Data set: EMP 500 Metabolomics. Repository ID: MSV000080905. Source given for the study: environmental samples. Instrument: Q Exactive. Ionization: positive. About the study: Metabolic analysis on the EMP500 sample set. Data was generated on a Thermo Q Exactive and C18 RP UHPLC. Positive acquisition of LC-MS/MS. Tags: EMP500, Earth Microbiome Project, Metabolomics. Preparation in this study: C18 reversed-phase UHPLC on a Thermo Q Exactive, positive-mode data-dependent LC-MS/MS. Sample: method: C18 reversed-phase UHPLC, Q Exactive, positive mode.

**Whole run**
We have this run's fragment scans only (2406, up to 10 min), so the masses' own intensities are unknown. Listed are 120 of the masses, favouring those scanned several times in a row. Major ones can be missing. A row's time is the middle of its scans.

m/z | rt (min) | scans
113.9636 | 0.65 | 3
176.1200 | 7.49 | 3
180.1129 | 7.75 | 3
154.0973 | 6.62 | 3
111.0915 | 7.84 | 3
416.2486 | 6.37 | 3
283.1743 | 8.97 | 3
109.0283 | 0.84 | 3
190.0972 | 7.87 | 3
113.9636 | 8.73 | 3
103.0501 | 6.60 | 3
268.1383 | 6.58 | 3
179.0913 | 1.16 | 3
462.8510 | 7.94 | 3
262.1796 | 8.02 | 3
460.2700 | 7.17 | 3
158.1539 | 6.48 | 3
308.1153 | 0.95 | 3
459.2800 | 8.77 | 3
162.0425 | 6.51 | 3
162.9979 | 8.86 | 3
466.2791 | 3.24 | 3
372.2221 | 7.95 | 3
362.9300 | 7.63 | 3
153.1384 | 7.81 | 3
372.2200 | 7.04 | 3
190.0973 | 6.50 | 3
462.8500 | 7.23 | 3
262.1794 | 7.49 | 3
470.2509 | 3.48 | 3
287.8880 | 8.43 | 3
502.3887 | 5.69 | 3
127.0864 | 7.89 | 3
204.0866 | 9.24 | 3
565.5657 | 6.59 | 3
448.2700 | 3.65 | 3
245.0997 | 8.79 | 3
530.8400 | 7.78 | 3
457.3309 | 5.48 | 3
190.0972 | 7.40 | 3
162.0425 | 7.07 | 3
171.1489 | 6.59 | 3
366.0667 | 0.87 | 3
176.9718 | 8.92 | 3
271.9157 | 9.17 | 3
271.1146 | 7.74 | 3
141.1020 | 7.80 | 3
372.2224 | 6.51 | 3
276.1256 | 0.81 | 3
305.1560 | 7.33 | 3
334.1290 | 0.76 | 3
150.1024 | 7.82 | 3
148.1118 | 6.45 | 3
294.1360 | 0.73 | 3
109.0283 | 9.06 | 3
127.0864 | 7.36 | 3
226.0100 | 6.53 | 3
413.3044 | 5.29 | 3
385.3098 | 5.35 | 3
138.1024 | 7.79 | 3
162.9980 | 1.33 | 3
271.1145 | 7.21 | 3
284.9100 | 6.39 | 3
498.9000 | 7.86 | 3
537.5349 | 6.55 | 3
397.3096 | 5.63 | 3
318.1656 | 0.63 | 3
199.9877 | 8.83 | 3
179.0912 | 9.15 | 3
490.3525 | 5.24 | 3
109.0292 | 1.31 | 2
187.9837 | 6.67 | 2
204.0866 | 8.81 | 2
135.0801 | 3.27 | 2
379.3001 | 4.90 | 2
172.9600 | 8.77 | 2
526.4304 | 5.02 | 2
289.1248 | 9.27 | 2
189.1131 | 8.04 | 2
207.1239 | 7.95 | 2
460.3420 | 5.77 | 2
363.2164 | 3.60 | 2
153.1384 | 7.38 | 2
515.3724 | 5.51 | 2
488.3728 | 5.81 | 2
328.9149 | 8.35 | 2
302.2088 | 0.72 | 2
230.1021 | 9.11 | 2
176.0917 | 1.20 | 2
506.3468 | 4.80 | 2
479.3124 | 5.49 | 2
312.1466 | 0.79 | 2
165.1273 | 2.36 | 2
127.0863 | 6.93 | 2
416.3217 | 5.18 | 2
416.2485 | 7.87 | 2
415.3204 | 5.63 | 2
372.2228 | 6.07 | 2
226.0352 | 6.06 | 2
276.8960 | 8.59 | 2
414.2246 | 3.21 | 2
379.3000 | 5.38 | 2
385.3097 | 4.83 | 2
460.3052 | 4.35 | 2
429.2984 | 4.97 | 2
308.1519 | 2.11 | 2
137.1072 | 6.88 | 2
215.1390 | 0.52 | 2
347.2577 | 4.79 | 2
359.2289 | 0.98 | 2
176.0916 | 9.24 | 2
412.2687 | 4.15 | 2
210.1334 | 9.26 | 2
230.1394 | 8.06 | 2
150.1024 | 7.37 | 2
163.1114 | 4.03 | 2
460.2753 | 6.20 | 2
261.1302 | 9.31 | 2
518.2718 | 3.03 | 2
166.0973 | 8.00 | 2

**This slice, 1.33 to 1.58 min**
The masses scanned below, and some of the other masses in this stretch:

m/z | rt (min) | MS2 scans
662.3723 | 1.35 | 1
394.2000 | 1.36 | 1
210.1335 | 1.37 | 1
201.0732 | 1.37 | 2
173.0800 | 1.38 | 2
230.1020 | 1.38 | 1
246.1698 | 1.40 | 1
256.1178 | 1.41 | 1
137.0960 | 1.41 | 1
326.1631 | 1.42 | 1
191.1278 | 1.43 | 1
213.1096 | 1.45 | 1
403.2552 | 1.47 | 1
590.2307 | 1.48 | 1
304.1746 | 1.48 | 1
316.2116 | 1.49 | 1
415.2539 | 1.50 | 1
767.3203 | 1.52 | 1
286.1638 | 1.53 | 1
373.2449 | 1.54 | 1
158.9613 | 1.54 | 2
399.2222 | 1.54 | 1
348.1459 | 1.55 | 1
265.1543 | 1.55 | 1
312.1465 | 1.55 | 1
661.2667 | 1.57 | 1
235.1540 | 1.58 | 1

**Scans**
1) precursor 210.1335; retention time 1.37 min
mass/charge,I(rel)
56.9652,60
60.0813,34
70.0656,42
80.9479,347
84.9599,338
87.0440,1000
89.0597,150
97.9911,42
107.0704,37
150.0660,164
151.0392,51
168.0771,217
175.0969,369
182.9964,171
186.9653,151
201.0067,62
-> Likely formula C8H16O5 ([M+NH4]+, ion C8H20NO5+).
Peak assignments: 87.0440 C4H7O2+; 89.0597 C4H9O2+; 175.0969 C8H15O4+
Possible structures for C8H16O5 [M+NH4]+ (probability): 2-[2-[2-(2-hydroxyethoxy)ethoxy]ethoxy]acetaldehyde, O=CCOCCOCCOCCO: 9%; 2-(2-hydroxyethoxy)ethyl 4-hydroxybutanoate, O=C(CCCO)OCCOCCO: 9%; other: 82%

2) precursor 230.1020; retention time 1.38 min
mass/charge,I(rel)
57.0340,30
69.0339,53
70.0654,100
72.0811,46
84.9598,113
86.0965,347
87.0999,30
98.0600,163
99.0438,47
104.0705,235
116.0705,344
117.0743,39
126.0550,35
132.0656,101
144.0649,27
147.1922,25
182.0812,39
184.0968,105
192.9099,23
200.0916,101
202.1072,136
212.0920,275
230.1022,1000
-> Composition C10H16NO5+; not identified further.
Peak assignments: 57.0340 C3H5O+; 69.0339 C4H5O+; 70.0654 C4H8N+; 72.0811 C4H10N+; 86.0965 C5H12N+; 98.0600 C5H8NO+; 99.0438 C5H7O2+; 104.0705 C4H10NO2+; 116.0705 C5H10NO2+; 126.0550 C6H8NO2+; 132.0656 C5H10NO3+; 144.0649 C6H10NO3+; 182.0812 C9H12NO3+; 184.0968 C9H14NO3+; 200.0916 C9H14NO4+; 202.1072 C9H16NO4+; 212.0920 C10H14NO4+; 230.1022 precursor

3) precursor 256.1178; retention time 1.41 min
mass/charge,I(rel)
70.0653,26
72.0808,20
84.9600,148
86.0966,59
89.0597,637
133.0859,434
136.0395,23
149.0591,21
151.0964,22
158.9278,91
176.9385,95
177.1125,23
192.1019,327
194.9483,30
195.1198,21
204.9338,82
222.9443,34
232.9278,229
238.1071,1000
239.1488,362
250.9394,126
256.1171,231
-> Ion formula probably C12H18NO5+.
Peak assignments: 86.0966 C5H12N+; 89.0597 C4H9O2+; 133.0859 C6H13O3+; 192.1019 C11H14NO2+; 238.1071 C12H16NO4+; 256.1171 precursor

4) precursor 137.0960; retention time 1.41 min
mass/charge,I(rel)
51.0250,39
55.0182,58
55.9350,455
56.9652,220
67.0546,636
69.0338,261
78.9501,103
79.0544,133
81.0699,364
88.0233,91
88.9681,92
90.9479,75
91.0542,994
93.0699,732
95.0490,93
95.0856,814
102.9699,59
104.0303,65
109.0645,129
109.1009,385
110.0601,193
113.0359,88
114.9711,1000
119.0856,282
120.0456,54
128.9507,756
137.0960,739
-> Composition C9H13O+; not identified further.
Peak assignments: 55.0182 C3H3O+; 67.0546 C5H7+; 69.0338 C4H5O+; 79.0544 C6H7+; 81.0699 C6H9+; 91.0542 C7H7+; 93.0699 C7H9+; 95.0490 C6H7O+; 95.0856 C7H11+; 109.0645 C7H9O+; 109.1009 C8H13+; 119.0856 C9H11+; 137.0960 precursor

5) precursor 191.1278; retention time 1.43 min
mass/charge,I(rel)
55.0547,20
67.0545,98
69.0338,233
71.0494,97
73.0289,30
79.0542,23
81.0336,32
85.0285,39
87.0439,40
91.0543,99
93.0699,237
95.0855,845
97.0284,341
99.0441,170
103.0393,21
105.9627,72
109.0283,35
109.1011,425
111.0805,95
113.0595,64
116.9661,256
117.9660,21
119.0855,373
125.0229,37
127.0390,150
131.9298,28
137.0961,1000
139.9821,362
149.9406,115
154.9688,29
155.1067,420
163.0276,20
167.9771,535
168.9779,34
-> Likely formula C9H18O4 ([M+H]+, ion C9H19O4+).
Peak assignments: 67.0545 C5H7+; 69.0338 C4H5O+; 71.0494 C4H7O+; 91.0543 C7H7+; 93.0699 C7H9+; 95.0855 C7H11+; 97.0284 C5H5O2+; 99.0441 C5H7O2+; 109.1011 C8H13+; 111.0805 C7H11O+; 113.0595 C6H9O2+; 119.0855 C9H11+; 137.0961 C9H13O+; 155.1067 C9H15O2+

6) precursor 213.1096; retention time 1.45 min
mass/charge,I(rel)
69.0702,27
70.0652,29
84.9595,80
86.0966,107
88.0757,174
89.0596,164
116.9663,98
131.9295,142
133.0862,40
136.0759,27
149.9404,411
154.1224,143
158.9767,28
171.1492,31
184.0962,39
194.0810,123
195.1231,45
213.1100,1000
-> Comes out with scan 5, and together they fit one molecule, C9H18O4, as [M+H]+ there and [M+Na]+ here. From this scan alone: By mass alone: 136.0759 C8H10NO+, 133.0862 C6H13O3+, 89.0596 C4H9O2+, 88.0757 C4H10NO+, 70.0652 C4H8N+, 69.0702 C5H9+. Commonly read as 89.0596 (polyethylene glycol unit), though other structures fit. No formula scored well. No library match.

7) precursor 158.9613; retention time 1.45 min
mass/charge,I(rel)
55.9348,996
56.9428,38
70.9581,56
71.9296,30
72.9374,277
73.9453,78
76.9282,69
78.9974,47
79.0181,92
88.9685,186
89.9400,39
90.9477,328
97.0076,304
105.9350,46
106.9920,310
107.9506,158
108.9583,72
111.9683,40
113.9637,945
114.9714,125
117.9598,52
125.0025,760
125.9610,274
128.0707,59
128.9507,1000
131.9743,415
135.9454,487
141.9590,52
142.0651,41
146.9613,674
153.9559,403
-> Likely salt cluster ion.

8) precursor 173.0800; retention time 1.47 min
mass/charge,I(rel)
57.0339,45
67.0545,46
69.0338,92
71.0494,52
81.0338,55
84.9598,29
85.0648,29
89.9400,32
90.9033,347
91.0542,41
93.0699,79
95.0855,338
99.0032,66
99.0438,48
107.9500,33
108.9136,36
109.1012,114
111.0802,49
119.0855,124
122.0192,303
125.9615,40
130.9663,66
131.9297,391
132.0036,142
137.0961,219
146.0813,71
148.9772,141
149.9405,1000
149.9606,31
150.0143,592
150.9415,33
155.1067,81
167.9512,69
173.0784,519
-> By mass alone: 119.0855 C9H11+, 95.0855 C7H11+, 93.0699 C7H9+, 81.0338 C5H5O+, 71.0494 C4H7O+, 69.0338 C4H5O+. No formula scored well. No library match.

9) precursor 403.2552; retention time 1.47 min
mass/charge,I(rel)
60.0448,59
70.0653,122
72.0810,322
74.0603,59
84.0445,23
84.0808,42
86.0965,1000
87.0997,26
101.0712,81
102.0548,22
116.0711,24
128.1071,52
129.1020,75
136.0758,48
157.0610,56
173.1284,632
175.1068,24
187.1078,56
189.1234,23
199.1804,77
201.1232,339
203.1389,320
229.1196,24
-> Likely formula C18H34N4O6 ([M+H]+, ion C18H35N4O6+).
Peak assignments: 60.0448 C2H6NO+; 70.0653 C4H8N+; 72.0810 C4H10N+; 74.0603 C3H8NO+; 84.0808 C5H10N+; 86.0965 C5H12N+; 101.0712 C4H9N2O+; 128.1071 C7H14NO+; 129.1020 C6H13N2O+; 136.0758 C8H10NO+; 157.0610 C6H9N2O3+; 173.1284 C8H17N2O2+; 187.1078 C8H15N2O3+; 199.1804 C11H23N2O+; 201.1232 C9H17N2O3+; 203.1389 C9H19N2O3+

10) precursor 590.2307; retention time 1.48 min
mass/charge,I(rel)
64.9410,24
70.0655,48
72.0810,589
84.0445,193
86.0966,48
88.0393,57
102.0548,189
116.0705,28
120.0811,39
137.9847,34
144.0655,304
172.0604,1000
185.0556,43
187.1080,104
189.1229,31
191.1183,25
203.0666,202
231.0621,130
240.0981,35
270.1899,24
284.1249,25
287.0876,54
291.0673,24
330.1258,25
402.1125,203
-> By mass alone: 144.0655 C6H10NO3+, 102.0548 C4H8NO2+, 88.0393 C3H6NO2+, 84.0445 C4H6NO+, 72.0810 C4H10N+. Commonly read as 84.0445 (glutamate or glutamine fragment), though other structures fit. No formula scored well. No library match.

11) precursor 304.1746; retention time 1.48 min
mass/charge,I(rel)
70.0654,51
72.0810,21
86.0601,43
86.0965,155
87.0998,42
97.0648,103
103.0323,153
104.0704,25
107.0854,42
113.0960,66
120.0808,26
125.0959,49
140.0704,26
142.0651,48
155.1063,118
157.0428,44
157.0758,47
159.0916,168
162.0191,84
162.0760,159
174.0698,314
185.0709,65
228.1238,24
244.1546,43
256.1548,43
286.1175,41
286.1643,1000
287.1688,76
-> Ion formula probably C14H26NO6+.
Peak assignments: 70.0654 C4H8N+; 86.0601 C4H8NO+; 86.0965 C5H12N+; 97.0648 C6H9O+; 107.0854 C8H11+; 113.0960 C7H13O+; 125.0959 C8H13O+; 142.0651 C10H8N+; 155.1063 C9H15O2+; 162.0760 C6H12NO4+; 244.1546 C12H22NO4+; 256.1548 C13H22NO4+; 286.1643 C14H24NO5+

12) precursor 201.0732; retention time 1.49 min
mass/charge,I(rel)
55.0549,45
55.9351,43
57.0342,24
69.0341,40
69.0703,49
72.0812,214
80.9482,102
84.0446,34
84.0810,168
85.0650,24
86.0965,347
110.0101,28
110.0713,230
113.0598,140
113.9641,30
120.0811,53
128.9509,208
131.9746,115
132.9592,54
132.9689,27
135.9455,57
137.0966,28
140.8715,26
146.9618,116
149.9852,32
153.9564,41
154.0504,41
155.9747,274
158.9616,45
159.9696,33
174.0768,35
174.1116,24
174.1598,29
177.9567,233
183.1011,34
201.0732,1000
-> Likely inorganic or metal-containing ion. A better scan would help confirm this.

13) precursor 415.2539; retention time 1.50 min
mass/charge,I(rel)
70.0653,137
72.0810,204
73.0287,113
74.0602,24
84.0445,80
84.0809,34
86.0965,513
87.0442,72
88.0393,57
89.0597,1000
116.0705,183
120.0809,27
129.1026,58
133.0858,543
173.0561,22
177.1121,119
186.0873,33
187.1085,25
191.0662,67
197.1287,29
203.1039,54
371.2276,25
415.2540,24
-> By mass alone: 133.0858 C6H13O3+, 129.1026 C6H13N2O+, 116.0705 C5H10NO2+, 89.0597 C4H9O2+, 88.0393 C3H6NO2+, 87.0442 C4H7O2+, 86.0965 C5H12N+, 84.0445 C4H6NO+, 73.0287 C3H5O2+, 72.0810 C4H10N+, 70.0653 C4H8N+. Commonly read as 133.0858 (polyethylene glycol unit), 89.0597 (polyethylene glycol unit), 86.0965 (leucine or isoleucine immonium), though other structures fit. Candidate ion formulas, none certain: C19H35N4O6+, score 0.33. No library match.

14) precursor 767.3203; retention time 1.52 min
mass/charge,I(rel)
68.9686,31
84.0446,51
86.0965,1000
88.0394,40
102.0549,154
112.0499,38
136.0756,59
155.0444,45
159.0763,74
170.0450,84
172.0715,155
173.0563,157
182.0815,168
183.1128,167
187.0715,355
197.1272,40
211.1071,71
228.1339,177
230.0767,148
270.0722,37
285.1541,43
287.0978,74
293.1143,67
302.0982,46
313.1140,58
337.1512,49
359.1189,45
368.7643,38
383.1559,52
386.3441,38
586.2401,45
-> By mass alone: 172.0715 C6H10N3O3+, 159.0763 C6H11N2O3+, 136.0756 C8H10NO+, 102.0549 C4H8NO2+, 86.0965 C5H12N+, 84.0446 C4H6NO+. Commonly read as 86.0965 (leucine or isoleucine immonium), though other structures fit. No formula scored well. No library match.

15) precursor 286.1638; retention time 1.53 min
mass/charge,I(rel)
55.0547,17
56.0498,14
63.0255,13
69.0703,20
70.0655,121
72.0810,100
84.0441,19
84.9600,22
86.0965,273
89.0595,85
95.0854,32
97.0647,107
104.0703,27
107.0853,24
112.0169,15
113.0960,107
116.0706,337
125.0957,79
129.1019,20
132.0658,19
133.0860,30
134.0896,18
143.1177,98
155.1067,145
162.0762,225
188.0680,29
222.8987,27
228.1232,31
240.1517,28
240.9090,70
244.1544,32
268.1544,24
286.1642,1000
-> Ion formula probably C14H24NO5+. A better scan would help confirm this.
Peak assignments: 55.0547 C4H7+; 56.0498 C3H6N+; 69.0703 C5H9+; 70.0655 C4H8N+; 72.0810 C4H10N+; 84.0441 C4H6NO+; 86.0965 C5H12N+; 89.0595 C4H9O2+; 95.0854 C7H11+; 97.0647 C6H9O+; 104.0703 C4H10NO2+; 107.0853 C8H11+; 113.0960 C7H13O+; 116.0706 C5H10NO2+; 125.0957 C8H13O+; 132.0658 C5H10NO3+; 133.0860 C6H13O3+; 155.1067 C9H15O2+; 162.0762 C6H12NO4+; 228.1232 C11H18NO4+; 244.1544 C12H22NO4+; 268.1544 C14H22NO4+; 286.1642 precursor

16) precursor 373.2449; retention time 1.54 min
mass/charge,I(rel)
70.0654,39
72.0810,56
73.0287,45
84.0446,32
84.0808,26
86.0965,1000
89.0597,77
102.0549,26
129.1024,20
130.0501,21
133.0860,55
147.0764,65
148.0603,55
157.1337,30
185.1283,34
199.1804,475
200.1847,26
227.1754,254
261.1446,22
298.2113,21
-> By mass alone: 147.0764 C5H11N2O3+, 133.0860 C6H13O3+, 89.0597 C4H9O2+, 86.0965 C5H12N+, 72.0810 C4H10N+. Commonly read as 86.0965 (leucine or isoleucine immonium), though other structures fit. No formula scored well. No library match.

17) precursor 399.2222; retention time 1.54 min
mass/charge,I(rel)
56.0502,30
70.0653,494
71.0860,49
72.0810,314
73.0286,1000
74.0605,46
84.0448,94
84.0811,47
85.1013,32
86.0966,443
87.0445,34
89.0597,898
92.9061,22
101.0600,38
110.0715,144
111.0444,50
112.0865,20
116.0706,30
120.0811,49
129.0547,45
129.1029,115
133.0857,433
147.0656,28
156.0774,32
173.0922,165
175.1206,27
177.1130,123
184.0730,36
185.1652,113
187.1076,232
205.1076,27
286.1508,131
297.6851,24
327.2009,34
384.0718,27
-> By mass alone: 173.0922 C7H13N2O3+, 133.0857 C6H13O3+, 89.0597 C4H9O2+, 86.0966 C5H12N+, 84.0448 C4H6NO+, 73.0286 C3H5O2+, 72.0810 C4H10N+, 70.0653 C4H8N+. Commonly read as 133.0857 (polyethylene glycol unit), 89.0597 (polyethylene glycol unit), 70.0653 (proline immonium), though other structures fit. No formula scored well. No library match.

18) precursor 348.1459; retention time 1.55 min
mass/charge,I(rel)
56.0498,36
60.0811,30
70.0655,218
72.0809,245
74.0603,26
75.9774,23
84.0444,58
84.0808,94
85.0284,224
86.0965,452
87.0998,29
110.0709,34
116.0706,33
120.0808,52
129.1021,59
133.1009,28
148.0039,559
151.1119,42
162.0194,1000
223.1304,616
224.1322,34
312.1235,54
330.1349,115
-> Precursor loses H2O to 330.1349. By mass alone: 129.1021 C6H13N2O+, 120.0808 C8H10N+, 86.0965 C5H12N+, 85.0284 C4H5O2+, 84.0808 C5H10N+, 84.0444 C4H6NO+, 72.0809 C4H10N+, 70.0655 C4H8N+. Commonly read as 86.0965 (leucine or isoleucine immonium), 85.0284 (the acylcarnitine marker), 70.0655 (proline immonium), though other structures fit. No formula scored well. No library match.

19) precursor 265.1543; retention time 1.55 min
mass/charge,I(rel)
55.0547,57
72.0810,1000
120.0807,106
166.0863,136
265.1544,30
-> [M+H]+ of C14H20N2O3; probably Valylphenylalanine, CC(C)C(N)C(=O)NC(Cc1ccccc1)C(=O)O or a near isomer. Likely class: Carboxylic acids and derivatives.
Peak assignments: 55.0547 C4H7+; 72.0810 C4H10N+; 120.0807 C8H10N+; 166.0863 C9H12NO2+; 265.1544 precursor

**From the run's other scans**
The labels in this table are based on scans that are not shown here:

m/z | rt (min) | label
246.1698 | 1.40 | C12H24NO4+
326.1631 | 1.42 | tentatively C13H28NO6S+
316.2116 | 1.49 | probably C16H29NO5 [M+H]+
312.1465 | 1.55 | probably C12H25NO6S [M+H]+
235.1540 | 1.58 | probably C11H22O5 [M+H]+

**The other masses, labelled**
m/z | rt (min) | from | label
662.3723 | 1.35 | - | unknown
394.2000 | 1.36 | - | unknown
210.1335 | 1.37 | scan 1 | probably C8H16O5 [M+NH4]+
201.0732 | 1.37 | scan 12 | probably an inorganic or metal-containing ion
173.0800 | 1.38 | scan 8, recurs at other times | unknown (perhaps background, or a peak's tail)
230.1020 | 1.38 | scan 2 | C10H16NO5+
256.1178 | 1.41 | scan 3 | tentatively C12H18NO5+
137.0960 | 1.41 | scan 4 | C9H13O+
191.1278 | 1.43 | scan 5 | probably C9H18O4 [M+H]+
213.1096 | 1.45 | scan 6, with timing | probably [M+Na]+ of the molecule that gives 191.1278 (C9H18O4)
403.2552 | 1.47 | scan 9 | probably C18H34N4O6 [M+H]+
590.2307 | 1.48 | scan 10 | unknown
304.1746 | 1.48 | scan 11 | tentatively C14H26NO6+
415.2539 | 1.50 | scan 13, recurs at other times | unknown (perhaps background, or a peak's tail)
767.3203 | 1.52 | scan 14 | unknown
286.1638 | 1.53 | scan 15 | tentatively C14H24NO5+
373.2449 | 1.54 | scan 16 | unknown
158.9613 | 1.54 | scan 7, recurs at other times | probably a salt cluster ion (perhaps background, or a peak's tail)
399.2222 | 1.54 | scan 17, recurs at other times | unknown (perhaps background, or a peak's tail)
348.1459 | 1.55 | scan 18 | unknown
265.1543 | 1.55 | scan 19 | likely Valylphenylalanine or an isomer, C14H20N2O3 [M+H]+
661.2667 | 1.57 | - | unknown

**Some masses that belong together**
- At 1.43 min, 2 masses probably come from one molecule, C9H18O4: 191.1278 [M+H]+ and 213.1096 [M+Na]+.